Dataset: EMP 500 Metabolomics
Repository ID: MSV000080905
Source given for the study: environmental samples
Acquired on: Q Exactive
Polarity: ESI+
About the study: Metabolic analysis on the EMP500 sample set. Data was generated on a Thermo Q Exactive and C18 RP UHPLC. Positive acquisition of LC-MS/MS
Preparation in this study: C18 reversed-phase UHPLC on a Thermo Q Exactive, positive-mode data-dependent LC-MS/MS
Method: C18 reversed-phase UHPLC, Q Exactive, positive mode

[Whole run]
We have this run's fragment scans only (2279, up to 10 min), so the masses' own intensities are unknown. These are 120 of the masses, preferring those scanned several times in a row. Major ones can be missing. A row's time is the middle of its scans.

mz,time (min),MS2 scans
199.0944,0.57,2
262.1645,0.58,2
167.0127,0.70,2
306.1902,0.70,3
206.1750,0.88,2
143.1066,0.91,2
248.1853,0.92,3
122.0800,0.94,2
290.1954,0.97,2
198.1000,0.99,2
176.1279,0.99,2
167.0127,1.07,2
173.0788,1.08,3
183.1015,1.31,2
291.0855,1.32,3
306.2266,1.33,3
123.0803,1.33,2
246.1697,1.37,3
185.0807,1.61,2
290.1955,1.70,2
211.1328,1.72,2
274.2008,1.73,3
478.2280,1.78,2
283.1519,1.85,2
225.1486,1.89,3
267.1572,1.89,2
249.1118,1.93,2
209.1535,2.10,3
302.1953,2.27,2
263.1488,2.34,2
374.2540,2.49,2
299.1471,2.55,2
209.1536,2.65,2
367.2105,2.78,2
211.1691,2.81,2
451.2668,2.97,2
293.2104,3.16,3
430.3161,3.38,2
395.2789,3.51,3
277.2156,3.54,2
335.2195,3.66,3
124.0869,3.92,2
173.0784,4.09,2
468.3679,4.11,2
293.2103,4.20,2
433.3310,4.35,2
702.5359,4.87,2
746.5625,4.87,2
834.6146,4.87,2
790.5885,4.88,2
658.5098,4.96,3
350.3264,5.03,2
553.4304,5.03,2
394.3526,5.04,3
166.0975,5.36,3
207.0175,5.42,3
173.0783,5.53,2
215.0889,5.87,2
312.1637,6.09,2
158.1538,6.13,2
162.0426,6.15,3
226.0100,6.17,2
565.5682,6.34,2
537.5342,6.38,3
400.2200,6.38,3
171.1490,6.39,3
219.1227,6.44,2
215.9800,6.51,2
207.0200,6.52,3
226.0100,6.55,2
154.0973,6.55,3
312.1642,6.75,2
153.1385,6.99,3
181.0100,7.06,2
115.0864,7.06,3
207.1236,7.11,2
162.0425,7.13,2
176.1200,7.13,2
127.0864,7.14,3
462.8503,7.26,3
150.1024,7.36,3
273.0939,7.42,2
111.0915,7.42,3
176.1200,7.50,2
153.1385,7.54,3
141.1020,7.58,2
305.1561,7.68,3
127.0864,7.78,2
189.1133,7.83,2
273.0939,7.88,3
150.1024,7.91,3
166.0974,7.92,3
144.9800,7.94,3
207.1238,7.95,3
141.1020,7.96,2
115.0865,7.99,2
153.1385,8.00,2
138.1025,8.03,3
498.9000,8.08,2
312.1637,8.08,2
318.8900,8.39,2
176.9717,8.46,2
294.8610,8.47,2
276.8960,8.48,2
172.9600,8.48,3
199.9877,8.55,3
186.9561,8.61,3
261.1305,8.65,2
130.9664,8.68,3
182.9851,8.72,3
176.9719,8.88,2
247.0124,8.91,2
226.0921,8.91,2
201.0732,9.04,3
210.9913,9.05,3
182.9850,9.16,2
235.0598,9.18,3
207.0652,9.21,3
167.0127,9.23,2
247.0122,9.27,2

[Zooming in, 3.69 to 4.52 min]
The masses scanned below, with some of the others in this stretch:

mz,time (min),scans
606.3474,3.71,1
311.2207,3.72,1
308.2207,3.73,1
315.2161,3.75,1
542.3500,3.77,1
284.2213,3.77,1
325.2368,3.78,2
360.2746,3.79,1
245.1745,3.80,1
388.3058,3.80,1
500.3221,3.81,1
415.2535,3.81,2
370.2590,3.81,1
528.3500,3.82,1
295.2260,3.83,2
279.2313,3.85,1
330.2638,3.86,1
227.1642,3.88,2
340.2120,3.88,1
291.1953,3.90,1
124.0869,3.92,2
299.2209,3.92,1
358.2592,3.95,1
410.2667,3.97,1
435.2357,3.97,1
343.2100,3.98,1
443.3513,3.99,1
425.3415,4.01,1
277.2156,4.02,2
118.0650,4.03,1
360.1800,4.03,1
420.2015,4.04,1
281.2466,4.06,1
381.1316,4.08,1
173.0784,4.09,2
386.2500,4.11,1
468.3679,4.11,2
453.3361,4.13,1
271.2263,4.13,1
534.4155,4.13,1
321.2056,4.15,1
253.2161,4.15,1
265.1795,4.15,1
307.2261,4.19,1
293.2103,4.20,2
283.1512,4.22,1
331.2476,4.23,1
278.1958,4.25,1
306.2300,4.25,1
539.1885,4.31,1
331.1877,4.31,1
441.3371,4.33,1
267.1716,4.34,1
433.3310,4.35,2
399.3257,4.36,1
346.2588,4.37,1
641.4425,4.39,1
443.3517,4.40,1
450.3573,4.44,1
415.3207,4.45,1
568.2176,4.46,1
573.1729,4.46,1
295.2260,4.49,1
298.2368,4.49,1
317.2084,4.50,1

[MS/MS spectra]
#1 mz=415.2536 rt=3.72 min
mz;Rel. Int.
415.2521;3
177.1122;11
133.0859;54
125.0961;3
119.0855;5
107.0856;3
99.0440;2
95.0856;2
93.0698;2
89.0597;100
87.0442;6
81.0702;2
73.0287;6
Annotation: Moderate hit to Nonaethylene glycol, OCCOCCOCCOCCOCCOCCOCCOCCOCCO; C18H38O10 as [M+H]+. The formula is firmer than the structure. Belongs to Organooxygen compounds.
Fragment ions:
  87.0442 C4H7O2+
  89.0597 C4H9O2+
  133.0859 C6H13O3+
  177.1122 C8H17O4+
  415.2521 precursor

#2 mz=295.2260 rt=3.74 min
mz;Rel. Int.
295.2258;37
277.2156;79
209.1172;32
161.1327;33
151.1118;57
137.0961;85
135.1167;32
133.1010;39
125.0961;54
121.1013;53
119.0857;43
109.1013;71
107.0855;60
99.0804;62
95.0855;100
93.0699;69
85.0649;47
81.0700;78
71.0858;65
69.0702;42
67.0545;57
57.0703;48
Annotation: The ion is C18H31O3+. (p = 1.00).
Fragment ions:
  57.0703 C4H9+
  67.0545 C5H7+
  69.0702 C5H9+
  71.0858 C5H11+
  81.0700 C6H9+
  85.0649 C5H9O+
  93.0699 C7H9+
  95.0855 C7H11+
  99.0804 C6H11O+ (loss of C12H20O2)
  107.0855 C8H11+ (loss of C10H20O3)
  109.1013 C8H13+ (loss of C10H18O3)
  119.0857 C9H11+ (loss of C9H20O3)
  121.1013 C9H13+ (loss of C9H18O3)
  125.0961 C8H13O+ (loss of C10H18O2)
  133.1010 C10H13+ (loss of C8H18O3)
  135.1167 C10H15+ (loss of C8H16O3)
  137.0961 C9H13O+ (loss of C9H18O2)
  151.1118 C10H15O+ (loss of C8H16O2)
  161.1327 C12H17+ (loss of C6H14O3)
  209.1172 C12H17O3+ (loss of C6H14)
  277.2156 C18H29O2+ (loss of H2O)
  295.2258 precursor

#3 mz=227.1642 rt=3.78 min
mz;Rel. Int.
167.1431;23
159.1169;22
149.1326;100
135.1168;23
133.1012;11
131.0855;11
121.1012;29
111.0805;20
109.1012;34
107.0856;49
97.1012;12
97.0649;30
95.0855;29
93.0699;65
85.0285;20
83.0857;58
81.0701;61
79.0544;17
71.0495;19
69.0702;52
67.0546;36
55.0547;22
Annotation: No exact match. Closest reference: Dodecanedioic acid, O=C(O)CCCCCCCCCCC(=O)O ([M+H-H2O]+ 213.1485), shifted by +14.0157 (+CH2). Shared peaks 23, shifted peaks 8. Ion formula C13H23O3+. Probably one more CH2 (methylated form or homolog); the site is not known. The scaffold is a hypothesis.
Fragment ions:
  55.0547 C4H7+ (loss of C9H16O3)
  67.0546 C5H7+ (loss of C8H16O3)
  69.0702 C5H9+ (loss of C8H14O3)
  71.0495 C4H7O+ (loss of C9H16O2)
  79.0544 C6H7+ (loss of C7H16O3)
  81.0701 C6H9+ (loss of C7H14O3)
  83.0857 C6H11+ (loss of C7H12O3)
  93.0699 C7H9+ (loss of C6H14O3)
  95.0855 C7H11+ (loss of C6H12O3)
  97.0649 C6H9O+ (loss of C7H14O2)
  97.1012 C7H13+ (loss of C6H10O3)
  107.0856 C8H11+ (loss of C5H12O3)
  109.1012 C8H13+ (loss of C5H10O3)
  111.0805 C7H11O+ (loss of C6H12O2)
  121.1012 C9H13+ (loss of C4H10O3)
  131.0855 C10H11+
  133.1012 C10H13+
  135.1168 C10H15+ (loss of C3H8O3)
  149.1326 C11H17+ (loss of C2H6O3)
  159.1169 C12H15+
  167.1431 C11H19O+ (loss of C2H4O2)

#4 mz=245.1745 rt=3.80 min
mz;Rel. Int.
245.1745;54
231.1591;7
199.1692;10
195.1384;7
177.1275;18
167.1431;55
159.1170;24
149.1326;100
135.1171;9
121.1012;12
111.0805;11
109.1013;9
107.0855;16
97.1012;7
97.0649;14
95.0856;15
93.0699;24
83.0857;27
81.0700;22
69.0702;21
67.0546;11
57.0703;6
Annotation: Ion C13H25O4+, likely [M+H]+ of C13H24O4; structure open. (p = 0.98).
Possible structures for C13H24O4 [M+H]+ (probability):
  12-methoxy-12-oxododecanoic acid, COC(=O)CCCCCCCCCCC(=O)O (16%)
  Brassylic acid, O=C(O)CCCCCCCCCCCC(=O)O (3%)
  not listed (81%)
Fragment ions:
  57.0703 C4H9+ (loss of C9H16O4)
  67.0546 C5H7+ (loss of C8H18O4)
  69.0702 C5H9+ (loss of C8H16O4)
  81.0700 C6H9+ (loss of C7H16O4)
  83.0857 C6H11+ (loss of C7H14O4)
  93.0699 C7H9+
  95.0856 C7H11+ (loss of C6H14O4)
  97.0649 C6H9O+ (loss of C7H16O3)
  97.1012 C7H13+ (loss of C6H12O4)
  107.0855 C8H11+
  109.1013 C8H13+ (loss of C5H12O4)
  111.0805 C7H11O+ (loss of C6H14O3)
  121.1012 C9H13+
  135.1171 C10H15+
  149.1326 C11H17+
  159.1170 C12H15+
  167.1431 C11H19O+ (loss of C2H6O3)
  177.1275 C12H17O+
  195.1384 C12H19O2+
  199.1692 C12H23O2+ (loss of CH2O2)
  231.1591 C12H23O4+ (loss of CH2)
  245.1745 precursor

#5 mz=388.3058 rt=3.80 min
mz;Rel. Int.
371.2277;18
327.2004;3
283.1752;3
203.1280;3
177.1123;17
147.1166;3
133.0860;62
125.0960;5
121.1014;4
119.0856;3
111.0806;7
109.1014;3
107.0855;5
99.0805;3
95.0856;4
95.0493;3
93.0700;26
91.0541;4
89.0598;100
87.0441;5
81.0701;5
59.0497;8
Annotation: Ion C21H42NO5+, likely [M+NH4]+ of C21H38O5; structure open. (p = 0.93).
Fragment ions:
  59.0497 C3H7O+
  81.0701 C6H9+
  87.0441 C4H7O2+
  91.0541 C7H7+
  93.0700 C7H9+
  107.0855 C8H11+
  111.0806 C7H11O+
  125.0960 C8H13O+

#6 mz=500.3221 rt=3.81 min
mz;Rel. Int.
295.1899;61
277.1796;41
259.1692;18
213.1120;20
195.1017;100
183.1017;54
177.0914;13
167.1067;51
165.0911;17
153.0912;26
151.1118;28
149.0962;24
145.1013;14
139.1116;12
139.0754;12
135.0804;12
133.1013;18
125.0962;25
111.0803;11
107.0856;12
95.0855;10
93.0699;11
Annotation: Ion C26H46NO8+, likely [M+NH4]+ of C26H42O8; structure open. (p = 0.95).
Fragment ions:
  93.0699 C7H9+
  95.0855 C7H11+
  107.0856 C8H11+
  111.0803 C7H11O+
  125.0962 C8H13O+
  133.1013 C10H13+
  135.0804 C9H11O+
  139.0754 C8H11O2+
  139.1116 C9H15O+
  145.1013 C11H13+
  149.0962 C10H13O+
  151.1118 C10H15O+
  153.0912 C9H13O2+
  165.0911 C10H13O2+
  167.1067 C10H15O2+
  177.0914 C11H13O2+
  183.1017 C10H15O3+
  195.1017 C11H15O3+
  213.1120 C11H17O4+
  259.1692 C17H23O2+
  277.1796 C17H25O3+
  295.1899 C17H27O4+

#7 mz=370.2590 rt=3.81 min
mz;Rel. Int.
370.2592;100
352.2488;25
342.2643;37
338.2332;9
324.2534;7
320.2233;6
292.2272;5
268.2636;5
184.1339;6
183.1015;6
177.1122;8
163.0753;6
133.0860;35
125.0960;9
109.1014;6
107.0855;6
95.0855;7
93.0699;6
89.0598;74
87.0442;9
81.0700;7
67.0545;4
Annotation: The ion is C20H36NO5+. (p = 1.00).
Fragment ions:
  67.0545 C5H7+
  81.0700 C6H9+
  87.0442 C4H7O2+
  93.0699 C7H9+
  95.0855 C7H11+
  107.0855 C8H11+
  109.1014 C8H13+
  125.0960 C8H13O+
  163.0753 C10H11O2+
  183.1015 C10H15O3+ (loss of C10H21NO2)
  184.1339 C10H18NO2+ (loss of C10H18O3)
  268.2636 C17H34NO+ (loss of C3H2O4)
  292.2272 C18H30NO2+ (loss of C2H6O3)
  320.2233 C19H30NO3+
  324.2534 C19H34NO3+ (loss of CH2O2)
  338.2332 C19H32NO4+ (loss of CH4O)
  342.2643 C19H36NO4+ (loss of CO)
  352.2488 C20H34NO4+ (loss of H2O)
  370.2592 precursor

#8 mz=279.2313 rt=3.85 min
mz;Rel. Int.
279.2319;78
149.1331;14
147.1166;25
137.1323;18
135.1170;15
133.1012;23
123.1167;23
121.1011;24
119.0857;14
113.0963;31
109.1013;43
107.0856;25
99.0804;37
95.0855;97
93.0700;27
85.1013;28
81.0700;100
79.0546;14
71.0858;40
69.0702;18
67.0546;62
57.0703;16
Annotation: The ion is C18H31O2+. (p = 1.00). Class: Fatty Acyls.
Fragment ions:
  57.0703 C4H9+
  67.0546 C5H7+
  69.0702 C5H9+
  71.0858 C5H11+
  79.0546 C6H7+
  81.0700 C6H9+ (loss of C12H22O2)
  85.1013 C6H13+ (loss of C12H18O2)
  93.0700 C7H9+ (loss of C11H22O2)
  95.0855 C7H11+ (loss of C11H20O2)
  99.0804 C6H11O+ (loss of C12H20O)
  107.0856 C8H11+ (loss of C10H20O2)
  109.1013 C8H13+ (loss of C10H18O2)
  113.0963 C7H13O+ (loss of C11H18O)
  119.0857 C9H11+ (loss of C9H20O2)
  121.1011 C9H13+ (loss of C9H18O2)
  123.1167 C9H15+ (loss of C9H16O2)
  133.1012 C10H13+ (loss of C8H18O2)
  135.1170 C10H15+ (loss of C8H16O2)
  137.1323 C10H17+ (loss of C8H14O2)
  147.1166 C11H15+ (loss of C7H16O2)
  149.1331 C11H17+ (loss of C7H14O2)
  279.2319 precursor

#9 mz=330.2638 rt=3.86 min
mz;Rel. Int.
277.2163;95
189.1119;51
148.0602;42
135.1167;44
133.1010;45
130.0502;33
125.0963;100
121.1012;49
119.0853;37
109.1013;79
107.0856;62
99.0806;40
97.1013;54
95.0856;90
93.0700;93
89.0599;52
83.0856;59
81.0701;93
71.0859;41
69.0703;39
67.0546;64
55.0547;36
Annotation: The ion is C18H36NO4+. (p = 1.00).
Fragment ions:
  55.0547 C4H7+
  67.0546 C5H7+
  69.0703 C5H9+
  71.0859 C5H11+
  81.0701 C6H9+
  83.0856 C6H11+
  93.0700 C7H9+
  95.0856 C7H11+
  97.1013 C7H13+
  99.0806 C6H11O+
  107.0856 C8H11+
  109.1013 C8H13+
  119.0853 C9H11+
  121.1012 C9H13+
  125.0963 C8H13O+
  133.1010 C10H13+
  135.1167 C10H15+
  189.1119 C9H17O4+ (loss of C9H19N)
  277.2163 C18H29O2+ (loss of 2 H2O + NH3)

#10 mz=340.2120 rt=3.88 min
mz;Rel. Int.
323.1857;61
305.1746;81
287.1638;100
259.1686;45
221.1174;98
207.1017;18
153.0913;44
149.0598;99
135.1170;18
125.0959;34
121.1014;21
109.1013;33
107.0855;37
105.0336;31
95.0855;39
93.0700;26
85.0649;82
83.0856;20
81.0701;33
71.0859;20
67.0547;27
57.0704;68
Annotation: Ion C18H30NO5+, likely [M+NH4]+ of C18H26O5; structure open. (p = 0.95).
Fragment ions:
  57.0704 C4H9+
  67.0547 C5H7+
  71.0859 C5H11+
  81.0701 C6H9+
  83.0856 C6H11+
  85.0649 C5H9O+
  93.0700 C7H9+
  95.0855 C7H11+
  105.0336 C7H5O+
  107.0855 C8H11+
  109.1013 C8H13+
  121.1014 C9H13+
  125.0959 C8H13O+
  135.1170 C10H15+
  149.0598 C9H9O2+ (loss of C9H21NO3)
  153.0913 C9H13O2+ (loss of C9H17NO3)
  207.1017 C12H15O3+ (loss of C6H15NO2)
  221.1174 C13H17O3+ (loss of C5H13NO2)
  259.1686 C17H23O2+
  287.1638 C18H23O3+ (loss of 2 H2O + NH3)
  305.1746 C18H25O4+ (loss of H2O + NH3)
  323.1857 C18H27O5+ (loss of NH3)

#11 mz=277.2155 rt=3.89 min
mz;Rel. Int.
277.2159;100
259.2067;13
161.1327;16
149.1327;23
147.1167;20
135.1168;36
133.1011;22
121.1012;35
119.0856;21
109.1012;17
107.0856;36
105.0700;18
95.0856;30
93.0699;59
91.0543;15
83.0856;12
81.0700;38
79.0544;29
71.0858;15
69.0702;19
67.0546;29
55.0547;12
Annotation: The ion is C18H29O2+. (p = 1.00).
Fragment ions:
  55.0547 C4H7+
  67.0546 C5H7+
  69.0702 C5H9+
  71.0858 C5H11+
  79.0544 C6H7+ (loss of C12H22O2)
  81.0700 C6H9+ (loss of C12H20O2)
  83.0856 C6H11+ (loss of C12H18O2)
  91.0543 C7H7+ (loss of C11H22O2)
  93.0699 C7H9+ (loss of C11H20O2)
  95.0856 C7H11+ (loss of C11H18O2)
  105.0700 C8H9+ (loss of C10H20O2)
  107.0856 C8H11+ (loss of C10H18O2)
  109.1012 C8H13+ (loss of C10H16O2)
  119.0856 C9H11+ (loss of C9H18O2)
  121.1012 C9H13+ (loss of C9H16O2)
  133.1011 C10H13+ (loss of C8H16O2)
  135.1168 C10H15+ (loss of C8H14O2)
  147.1167 C11H15+ (loss of C7H14O2)
  149.1327 C11H17+ (loss of C7H12O2)
  161.1327 C12H17+ (loss of C6H12O2)
  259.2067 C18H27O+ (loss of H2O)
  277.2159 precursor

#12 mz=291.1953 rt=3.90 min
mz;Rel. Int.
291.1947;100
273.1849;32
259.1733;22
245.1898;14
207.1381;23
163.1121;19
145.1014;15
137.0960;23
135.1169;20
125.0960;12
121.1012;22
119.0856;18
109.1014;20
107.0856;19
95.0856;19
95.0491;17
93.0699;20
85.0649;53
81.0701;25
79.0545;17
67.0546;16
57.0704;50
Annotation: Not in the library, but it fragments like FA 18:4 offset by +13.9793 = +O -H2. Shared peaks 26, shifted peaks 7. Ion C18H27O3+, neutral C18H26O3. The formula is firmer than the structure.
Fragment ions:
  57.0704 C4H9+
  67.0546 C5H7+
  79.0545 C6H7+
  81.0701 C6H9+
  85.0649 C5H9O+
  93.0699 C7H9+ (loss of C11H18O3)
  95.0491 C6H7O+ (loss of C12H20O2)
  95.0856 C7H11+ (loss of C11H16O3)
  107.0856 C8H11+ (loss of C10H16O3)
  109.1014 C8H13+ (loss of C10H14O3)
  119.0856 C9H11+ (loss of C9H16O3)
  121.1012 C9H13+ (loss of C9H14O3)
  135.1169 C10H15+ (loss of C8H12O3)
  137.0960 C9H13O+ (loss of C9H14O2)
  145.1014 C11H13+ (loss of C7H14O3)
  163.1121 C11H15O+ (loss of C7H12O2)
  207.1381 C13H19O2+ (loss of C5H8O)
  273.1849 C18H25O2+ (loss of H2O)
  291.1947 precursor

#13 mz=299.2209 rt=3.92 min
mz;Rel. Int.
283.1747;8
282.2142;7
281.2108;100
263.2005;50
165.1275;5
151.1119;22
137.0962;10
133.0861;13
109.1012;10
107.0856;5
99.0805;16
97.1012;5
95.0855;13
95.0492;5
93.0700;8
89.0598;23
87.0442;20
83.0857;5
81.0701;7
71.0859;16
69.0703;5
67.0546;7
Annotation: Ion C17H31O4+, likely [M+H]+ of C17H30O4; structure open. (p = 0.84).
Fragment ions:
  67.0546 C5H7+
  69.0703 C5H9+
  71.0859 C5H11+
  81.0701 C6H9+
  83.0857 C6H11+
  87.0442 C4H7O2+
  93.0700 C7H9+
  95.0492 C6H7O+
  95.0855 C7H11+
  97.1012 C7H13+
  99.0805 C6H11O+
  107.0856 C8H11+ (loss of C9H20O4)
  109.1012 C8H13+ (loss of C9H18O4)
  137.0962 C9H13O+ (loss of C8H18O3)
  151.1119 C10H15O+ (loss of C7H16O3)
  165.1275 C11H17O+ (loss of C6H14O3)
  263.2005 C17H27O2+ (loss of 2 H2O)
  281.2108 C17H29O3+ (loss of H2O)

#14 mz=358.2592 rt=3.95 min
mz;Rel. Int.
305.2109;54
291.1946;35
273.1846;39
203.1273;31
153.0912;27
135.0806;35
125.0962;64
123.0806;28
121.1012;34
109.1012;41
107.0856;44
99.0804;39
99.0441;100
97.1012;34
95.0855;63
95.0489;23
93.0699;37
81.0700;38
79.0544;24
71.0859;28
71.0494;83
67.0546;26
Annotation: Ion C19H36NO5+, likely [M+NH4]+ of C19H32O5; structure open. (p = 0.96).
Fragment ions:
  67.0546 C5H7+
  71.0494 C4H7O+
  71.0859 C5H11+
  79.0544 C6H7+
  81.0700 C6H9+
  93.0699 C7H9+
  95.0489 C6H7O+
  95.0855 C7H11+
  97.1012 C7H13+
  99.0441 C5H7O2+
  99.0804 C6H11O+
  107.0856 C8H11+
  109.1012 C8H13+
  121.1012 C9H13+
  123.0806 C8H11O+
  125.0962 C8H13O+
  135.0806 C9H11O+
  153.0912 C9H13O2+
  203.1273 C10H19O4+ (loss of C9H17NO)
  273.1846 C18H25O2+
  291.1946 C18H27O3+
  305.2109 C19H29O3+ (loss of 2 H2O + NH3)

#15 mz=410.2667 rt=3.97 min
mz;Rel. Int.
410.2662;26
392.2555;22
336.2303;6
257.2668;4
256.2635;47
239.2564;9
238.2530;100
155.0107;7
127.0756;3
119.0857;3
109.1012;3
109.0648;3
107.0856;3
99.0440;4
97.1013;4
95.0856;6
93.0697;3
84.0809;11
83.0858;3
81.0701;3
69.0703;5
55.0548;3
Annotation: [M+H]+ of LPE O-14:1, C19H40NO6P. (p = 0.92).
Fragment ions:
  69.0703 C5H9+
  84.0809 C5H10N+
  95.0856 C7H11+
  155.0107 C3H8O5P+
  238.2530 C16H32N+ (loss of C3H9O6P)
  256.2635 C16H34NO+ (loss of C3H7O5P)
  336.2303 C16H35NO4P+ (loss of C3H6O2)
  392.2555 C19H39NO5P+ (loss of H2O)
  410.2662 precursor

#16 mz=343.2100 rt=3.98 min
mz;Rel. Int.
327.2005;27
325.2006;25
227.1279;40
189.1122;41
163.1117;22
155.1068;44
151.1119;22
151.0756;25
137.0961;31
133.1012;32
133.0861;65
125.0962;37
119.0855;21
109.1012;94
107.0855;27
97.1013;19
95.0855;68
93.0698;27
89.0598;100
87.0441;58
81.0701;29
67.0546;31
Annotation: Ion C18H31O6+, likely [M+H]+ of C18H30O6; structure open. (p = 0.93).
Fragment ions:
  67.0546 C5H7+
  81.0701 C6H9+
  87.0441 C4H7O2+
  89.0598 C4H9O2+
  93.0698 C7H9+
  95.0855 C7H11+
  97.1013 C7H13+
  107.0855 C8H11+
  109.1012 C8H13+
  119.0855 C9H11+
  125.0962 C8H13O+
  133.0861 C6H13O3+
  133.1012 C10H13+
  137.0961 C9H13O+
  151.0756 C9H11O2+ (loss of C9H20O4)
  151.1119 C10H15O+ (loss of C8H16O5)
  155.1068 C9H15O2+ (loss of C9H16O4)
  163.1117 C11H15O+ (loss of C7H16O5)
  189.1122 C9H17O4+ (loss of C9H14O2)
  227.1279 C12H19O4+ (loss of C6H12O2)
  325.2006 C18H29O5+ (loss of H2O)

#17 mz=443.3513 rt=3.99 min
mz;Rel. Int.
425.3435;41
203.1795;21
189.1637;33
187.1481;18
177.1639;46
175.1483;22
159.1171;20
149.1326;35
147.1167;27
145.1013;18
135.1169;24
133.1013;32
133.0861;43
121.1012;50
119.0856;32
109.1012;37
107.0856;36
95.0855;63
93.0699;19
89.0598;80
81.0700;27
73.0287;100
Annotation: The ion is C29H47O3+. (p = 1.00).
Fragment ions:
  73.0287 C3H5O2+
  81.0700 C6H9+
  93.0699 C7H9+
  95.0855 C7H11+
  107.0856 C8H11+
  109.1012 C8H13+
  119.0856 C9H11+
  121.1012 C9H13+
  133.1013 C10H13+
  135.1169 C10H15+
  145.1013 C11H13+
  147.1167 C11H15+
  149.1326 C11H17+
  159.1171 C12H15+
  175.1483 C13H19+
  177.1639 C13H21+
  187.1481 C14H19+
  189.1637 C14H21+
  203.1795 C15H23+
  425.3435 C29H45O2+ (loss of H2O)

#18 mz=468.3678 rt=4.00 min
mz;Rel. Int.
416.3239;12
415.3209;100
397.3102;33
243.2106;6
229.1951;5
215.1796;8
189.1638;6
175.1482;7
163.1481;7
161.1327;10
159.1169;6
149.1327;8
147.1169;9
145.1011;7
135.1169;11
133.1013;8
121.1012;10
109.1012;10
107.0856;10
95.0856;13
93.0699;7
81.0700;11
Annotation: Level 3: C27H46O5 | [M+NH4]+ | trihydroxycholestanoic acid or isomer | CC(CCCC(C)C1CCC2C3C(O)CC4CC(O)CCC4(C)C3CC(O)C12C)C(=O)O Could also be CCC1C(O)C2C(CC(O)C3(C)C(C(C)CC(C)C(=O)O)CCC23)C2(C)CCC(O)CC12. Class: Lipids and lipid-like molecules > Steroids and steroid derivatives.
Fragment ions:
  81.0700 C6H9+
  93.0699 C7H9+
  95.0856 C7H11+
  107.0856 C8H11+
  109.1012 C8H13+
  121.1012 C9H13+
  133.1013 C10H13+
  135.1169 C10H15+
  145.1011 C11H13+
  147.1169 C11H15+
  159.1169 C12H15+
  161.1327 C12H17+
  215.1796 C16H23+
  397.3102 C27H41O2+
  415.3209 C27H43O3+ (loss of 2 H2O + NH3)

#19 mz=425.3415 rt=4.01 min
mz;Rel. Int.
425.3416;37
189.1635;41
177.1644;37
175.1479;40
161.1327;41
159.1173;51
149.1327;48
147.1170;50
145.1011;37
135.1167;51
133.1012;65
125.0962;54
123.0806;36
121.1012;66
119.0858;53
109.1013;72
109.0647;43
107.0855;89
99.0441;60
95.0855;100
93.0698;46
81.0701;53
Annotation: The ion is C29H45O2+. (p = 1.00).
Fragment ions:
  81.0701 C6H9+
  93.0698 C7H9+
  95.0855 C7H11+
  99.0441 C5H7O2+
  107.0855 C8H11+
  109.0647 C7H9O+
  109.1013 C8H13+
  119.0858 C9H11+
  121.1012 C9H13+
  123.0806 C8H11O+
  125.0962 C8H13O+
  133.1012 C10H13+
  135.1167 C10H15+
  145.1011 C11H13+
  147.1170 C11H15+
  149.1327 C11H17+
  159.1173 C12H15+
  161.1327 C12H17+
  175.1479 C13H19+
  177.1644 C13H21+
  189.1635 C14H21+
  425.3416 precursor

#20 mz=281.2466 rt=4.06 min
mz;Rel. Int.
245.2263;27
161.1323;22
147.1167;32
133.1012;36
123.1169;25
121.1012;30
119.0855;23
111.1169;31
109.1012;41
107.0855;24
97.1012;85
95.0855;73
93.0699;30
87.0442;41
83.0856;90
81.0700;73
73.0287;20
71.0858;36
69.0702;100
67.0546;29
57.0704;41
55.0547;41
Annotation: The ion is C18H33O2+. (p = 1.00). Class: Fatty Acyls.
Fragment ions:
  55.0547 C4H7+
  57.0704 C4H9+
  67.0546 C5H7+
  69.0702 C5H9+
  71.0858 C5H11+
  73.0287 C3H5O2+
  81.0700 C6H9+
  83.0856 C6H11+ (loss of C12H22O2)
  87.0442 C4H7O2+ (loss of C14H26)
  93.0699 C7H9+ (loss of C11H24O2)
  95.0855 C7H11+ (loss of C11H22O2)
  97.1012 C7H13+ (loss of C11H20O2)
  107.0855 C8H11+ (loss of C10H22O2)
  109.1012 C8H13+ (loss of C10H20O2)
  111.1169 C8H15+ (loss of C10H18O2)
  119.0855 C9H11+
  121.1012 C9H13+ (loss of C9H20O2)
  123.1169 C9H15+ (loss of C9H18O2)
  133.1012 C10H13+
  147.1167 C11H15+
  245.2263 C18H29+ (loss of 2 H2O)

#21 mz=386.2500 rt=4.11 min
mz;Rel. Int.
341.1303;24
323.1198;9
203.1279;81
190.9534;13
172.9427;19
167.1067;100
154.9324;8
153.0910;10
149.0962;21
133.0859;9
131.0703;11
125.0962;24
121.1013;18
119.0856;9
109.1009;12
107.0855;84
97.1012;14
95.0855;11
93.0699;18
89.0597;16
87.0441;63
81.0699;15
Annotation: By mass alone: 149.0962 C10H13O+, 125.0962 C8H13O+, 121.1013 C9H13+, 119.0856 C9H11+, 109.1009 C8H13+, 107.0855 C8H11+, 97.1012 C7H13+, 95.0855 C7H11+, 93.0699 C7H9+, 89.0597 C4H9O2+, 87.0441 C4H7O2+, 81.0699 C6H9+. Commonly read as 89.0597 (polyethylene glycol unit), though other structures fit. No formula scored well. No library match.

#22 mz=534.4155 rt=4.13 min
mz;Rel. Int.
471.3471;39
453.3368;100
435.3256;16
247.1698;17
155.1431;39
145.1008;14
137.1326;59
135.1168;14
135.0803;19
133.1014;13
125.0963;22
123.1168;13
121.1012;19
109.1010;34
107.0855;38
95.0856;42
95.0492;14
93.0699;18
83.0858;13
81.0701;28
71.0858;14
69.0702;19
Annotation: The ion is C32H56NO5+. (p = 0.98).
Fragment ions:
  69.0702 C5H9+
  71.0858 C5H11+
  81.0701 C6H9+
  83.0858 C6H11+
  93.0699 C7H9+
  95.0492 C6H7O+
  95.0856 C7H11+
  107.0855 C8H11+
  109.1010 C8H13+
  121.1012 C9H13+
  123.1168 C9H15+
  125.0963 C8H13O+
  133.1014 C10H13+
  135.0803 C9H11O+
  135.1168 C10H15+
  137.1326 C10H17+
  145.1008 C11H13+
  155.1431 C10H19O+
  247.1698 C16H23O2+
  435.3256 C30H43O2+
  453.3368 C30H45O3+
  471.3471 C30H47O4+

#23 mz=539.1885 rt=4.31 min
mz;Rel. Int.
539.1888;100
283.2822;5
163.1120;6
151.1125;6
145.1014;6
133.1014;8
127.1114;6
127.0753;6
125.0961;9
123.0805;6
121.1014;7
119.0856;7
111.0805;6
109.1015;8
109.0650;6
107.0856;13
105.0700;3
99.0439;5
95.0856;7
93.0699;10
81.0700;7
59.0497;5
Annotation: Ion C27H32NaO10+, likely [M+Na]+ of C27H32O10; structure open. (p = 0.91). Class: Benzene and substituted derivatives. This ion alone may not settle the call.
Fragment ions:
  59.0497 C3H7O+
  81.0700 C6H9+
  93.0699 C7H9+
  95.0856 C7H11+
  99.0439 C5H7O2+
  105.0700 C8H9+
  107.0856 C8H11+
  109.0650 C7H9O+
  109.1015 C8H13+
  111.0805 C7H11O+
  119.0856 C9H11+
  121.1014 C9H13+
  123.0805 C8H11O+
  125.0961 C8H13O+
  127.0753 C7H11O2+
  127.1114 C8H15O+
  133.1014 C10H13+
  145.1014 C11H13+
  151.1125 C10H15O+
  163.1120 C11H15O+
  539.1888 precursor

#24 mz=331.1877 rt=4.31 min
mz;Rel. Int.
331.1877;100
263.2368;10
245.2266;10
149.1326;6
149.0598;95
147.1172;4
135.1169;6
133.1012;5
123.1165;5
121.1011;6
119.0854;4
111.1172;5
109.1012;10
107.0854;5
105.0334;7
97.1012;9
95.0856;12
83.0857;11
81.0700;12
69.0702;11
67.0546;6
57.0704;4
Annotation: The ion is C18H28NaO4+. This ion alone may not settle the call. (p = 0.97).
Fragment ions:
  57.0704 C4H9+
  67.0546 C5H7+
  69.0702 C5H9+
  81.0700 C6H9+
  83.0857 C6H11+
  95.0856 C7H11+
  97.1012 C7H13+
  105.0334 C7H5O+
  107.0854 C8H11+
  109.1012 C8H13+
  111.1172 C8H15+
  119.0854 C9H11+
  121.1011 C9H13+
  123.1165 C9H15+
  133.1012 C10H13+ (loss of C8H15NaO4)
  135.1169 C10H15+ (loss of C8H13NaO4)
  147.1172 C11H15+ (loss of C7H13NaO4)
  149.0598 C9H9O2+ (loss of C9H19NaO2)
  149.1326 C11H17+ (loss of C7H11NaO4)
  331.1877 precursor

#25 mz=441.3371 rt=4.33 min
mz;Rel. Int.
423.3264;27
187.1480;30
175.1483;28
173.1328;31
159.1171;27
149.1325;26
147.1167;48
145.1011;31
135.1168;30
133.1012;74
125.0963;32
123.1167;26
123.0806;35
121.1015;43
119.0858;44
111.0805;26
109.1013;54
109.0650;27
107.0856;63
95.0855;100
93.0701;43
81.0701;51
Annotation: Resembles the [M+H]+ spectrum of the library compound (CC(=CCCC(C)C1CCC2(C)C3=CCC4C(C)(C)C(=O)CCC4(C)C3CCC12C)C(=O)O, m/z 455.3520); the precursor differs by -CH2. (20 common, 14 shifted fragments) Likely C29H44O3, observed as [M+H]+. Likely change: one CH2 fewer (demethylated form or lower homolog). The scaffold is a hypothesis.
Fragment ions:
  81.0701 C6H9+
  93.0701 C7H9+
  95.0855 C7H11+
  107.0856 C8H11+
  109.0650 C7H9O+
  109.1013 C8H13+
  111.0805 C7H11O+
  119.0858 C9H11+
  121.1015 C9H13+
  123.0806 C8H11O+
  123.1167 C9H15+
  133.1012 C10H13+
  135.1168 C10H15+
  145.1011 C11H13+
  147.1167 C11H15+
  149.1325 C11H17+
  159.1171 C12H15+
  173.1328 C13H17+
  175.1483 C13H19+
  187.1480 C14H19+
  423.3264 C29H43O2+ (loss of H2O)

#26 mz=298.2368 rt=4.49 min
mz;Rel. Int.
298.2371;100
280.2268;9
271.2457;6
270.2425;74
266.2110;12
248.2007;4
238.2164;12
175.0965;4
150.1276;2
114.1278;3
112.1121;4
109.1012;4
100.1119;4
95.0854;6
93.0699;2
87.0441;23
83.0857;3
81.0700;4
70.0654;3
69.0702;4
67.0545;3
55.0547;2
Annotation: Ion formula probably C17H32NO3+. (p = 0.78).
Fragment ions:
  69.0702 C5H9+
  81.0700 C6H9+
  87.0441 C4H7O2+
  95.0854 C7H11+
  100.1119 C6H14N+ (loss of C11H18O3)
  109.1012 C8H13+ (loss of C9H19NO3)
  112.1121 C7H14N+ (loss of C10H18O3)
  238.2164 C15H28NO+ (loss of C2H4O2)
  248.2007 C16H26NO+
  266.2110 C16H28NO2+ (loss of CH4O)
  270.2425 C16H32NO2+ (loss of CO)
  280.2268 C17H30NO2+ (loss of H2O)
  298.2371 precursor

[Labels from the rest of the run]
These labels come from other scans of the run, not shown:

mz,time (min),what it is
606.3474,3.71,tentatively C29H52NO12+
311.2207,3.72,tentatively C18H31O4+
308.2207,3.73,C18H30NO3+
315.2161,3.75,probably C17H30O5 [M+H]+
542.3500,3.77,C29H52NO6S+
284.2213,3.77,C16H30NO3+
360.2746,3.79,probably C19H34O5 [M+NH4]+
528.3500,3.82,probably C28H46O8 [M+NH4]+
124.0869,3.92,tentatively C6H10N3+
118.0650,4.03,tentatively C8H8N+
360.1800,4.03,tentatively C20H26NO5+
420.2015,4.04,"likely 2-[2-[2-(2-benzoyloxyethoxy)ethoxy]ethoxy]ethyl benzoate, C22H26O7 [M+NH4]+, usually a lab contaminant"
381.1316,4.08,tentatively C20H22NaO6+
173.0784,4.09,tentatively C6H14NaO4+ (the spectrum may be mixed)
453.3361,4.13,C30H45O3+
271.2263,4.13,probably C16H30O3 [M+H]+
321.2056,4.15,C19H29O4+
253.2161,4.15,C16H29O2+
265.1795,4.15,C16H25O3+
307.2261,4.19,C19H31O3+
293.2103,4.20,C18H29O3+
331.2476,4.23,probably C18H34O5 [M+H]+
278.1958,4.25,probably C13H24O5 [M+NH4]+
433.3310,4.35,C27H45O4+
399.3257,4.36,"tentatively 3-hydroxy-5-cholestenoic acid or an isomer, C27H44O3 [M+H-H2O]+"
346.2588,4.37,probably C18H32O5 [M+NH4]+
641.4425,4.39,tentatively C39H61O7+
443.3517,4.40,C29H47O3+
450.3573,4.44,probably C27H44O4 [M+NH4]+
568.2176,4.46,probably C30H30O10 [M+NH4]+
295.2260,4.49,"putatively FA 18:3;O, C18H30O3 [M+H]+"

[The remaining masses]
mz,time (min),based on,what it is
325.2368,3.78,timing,probably [M+H-H2O]+ of the molecule that gives 360.2746 (C19H34O5)
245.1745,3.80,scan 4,probably C13H24O4 [M+H]+
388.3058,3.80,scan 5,probably C21H38O5 [M+NH4]+
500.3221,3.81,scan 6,probably C26H42O8 [M+NH4]+
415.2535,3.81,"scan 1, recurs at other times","tentatively Nonaethylene glycol or an isomer, C18H38O10 [M+H]+, usually a lab contaminant (perhaps background, or a peak's tail)"
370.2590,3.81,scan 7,C20H36NO5+
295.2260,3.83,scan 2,C18H31O3+
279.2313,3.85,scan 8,C18H31O2+
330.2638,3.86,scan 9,C18H36NO4+
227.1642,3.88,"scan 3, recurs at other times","C13H23O3+ (perhaps background, or a peak's tail)"
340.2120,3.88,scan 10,probably C18H26O5 [M+NH4]+
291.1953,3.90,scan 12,C18H27O3+
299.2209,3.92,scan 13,probably C17H30O4 [M+H]+
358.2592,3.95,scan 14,probably C19H32O5 [M+NH4]+
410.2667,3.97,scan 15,"LPE O-14:1, C19H40NO6P [M+H]+"
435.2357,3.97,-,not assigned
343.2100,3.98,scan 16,probably C18H30O6 [M+H]+
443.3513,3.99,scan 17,C29H47O3+
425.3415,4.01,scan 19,C29H45O2+
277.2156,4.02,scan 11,C18H29O2+
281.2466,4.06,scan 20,C18H33O2+
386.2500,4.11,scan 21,not assigned
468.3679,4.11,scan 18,"tentatively trihydroxycholestanoic acid or an isomer, C27H46O5 [M+NH4]+"
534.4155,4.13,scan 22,C32H56NO5+
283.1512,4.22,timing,probably [M+Na]+ of the molecule that gives 278.1958 (C13H24O5)
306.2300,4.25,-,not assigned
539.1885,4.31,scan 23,probably C27H32O10 [M+Na]+
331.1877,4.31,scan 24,probably C18H28NaO4+
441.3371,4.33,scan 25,probably C29H44O3 [M+H]+
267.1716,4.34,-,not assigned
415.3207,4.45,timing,probably [M+H-H2O]+ of the molecule that gives 450.3573 (C27H44O4)
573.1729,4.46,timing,probably [M+Na]+ of the molecule that gives 568.2176 (C30H30O10)
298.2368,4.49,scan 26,tentatively C17H32NO3+
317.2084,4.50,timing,probably [M+Na]+ of the molecule that gives 295.2260 (putatively FA 18:3;O)

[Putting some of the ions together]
- At 3.79 min, 2 masses probably come from one molecule, C19H34O5: 360.2746 [M+NH4]+ and 325.2368 [M+H-H2O]+.
- At 4.25 min, 2 masses probably come from one molecule, C13H24O5: 278.1958 [M+NH4]+ and 283.1512 [M+Na]+.
- At 4.44 min, 2 masses probably come from one molecule, C27H44O4: 450.3573 [M+NH4]+ and 415.3207 [M+H-H2O]+.
- At 4.46 min, 2 masses probably come from one molecule, C30H30O10: 568.2176 [M+NH4]+ and 573.1729 [M+Na]+.
- At 4.49 min, 2 masses probably come from one molecule, putatively FA 18:3;O (C18H30O3): 295.2260 [M+H]+ and 317.2084 [M+Na]+.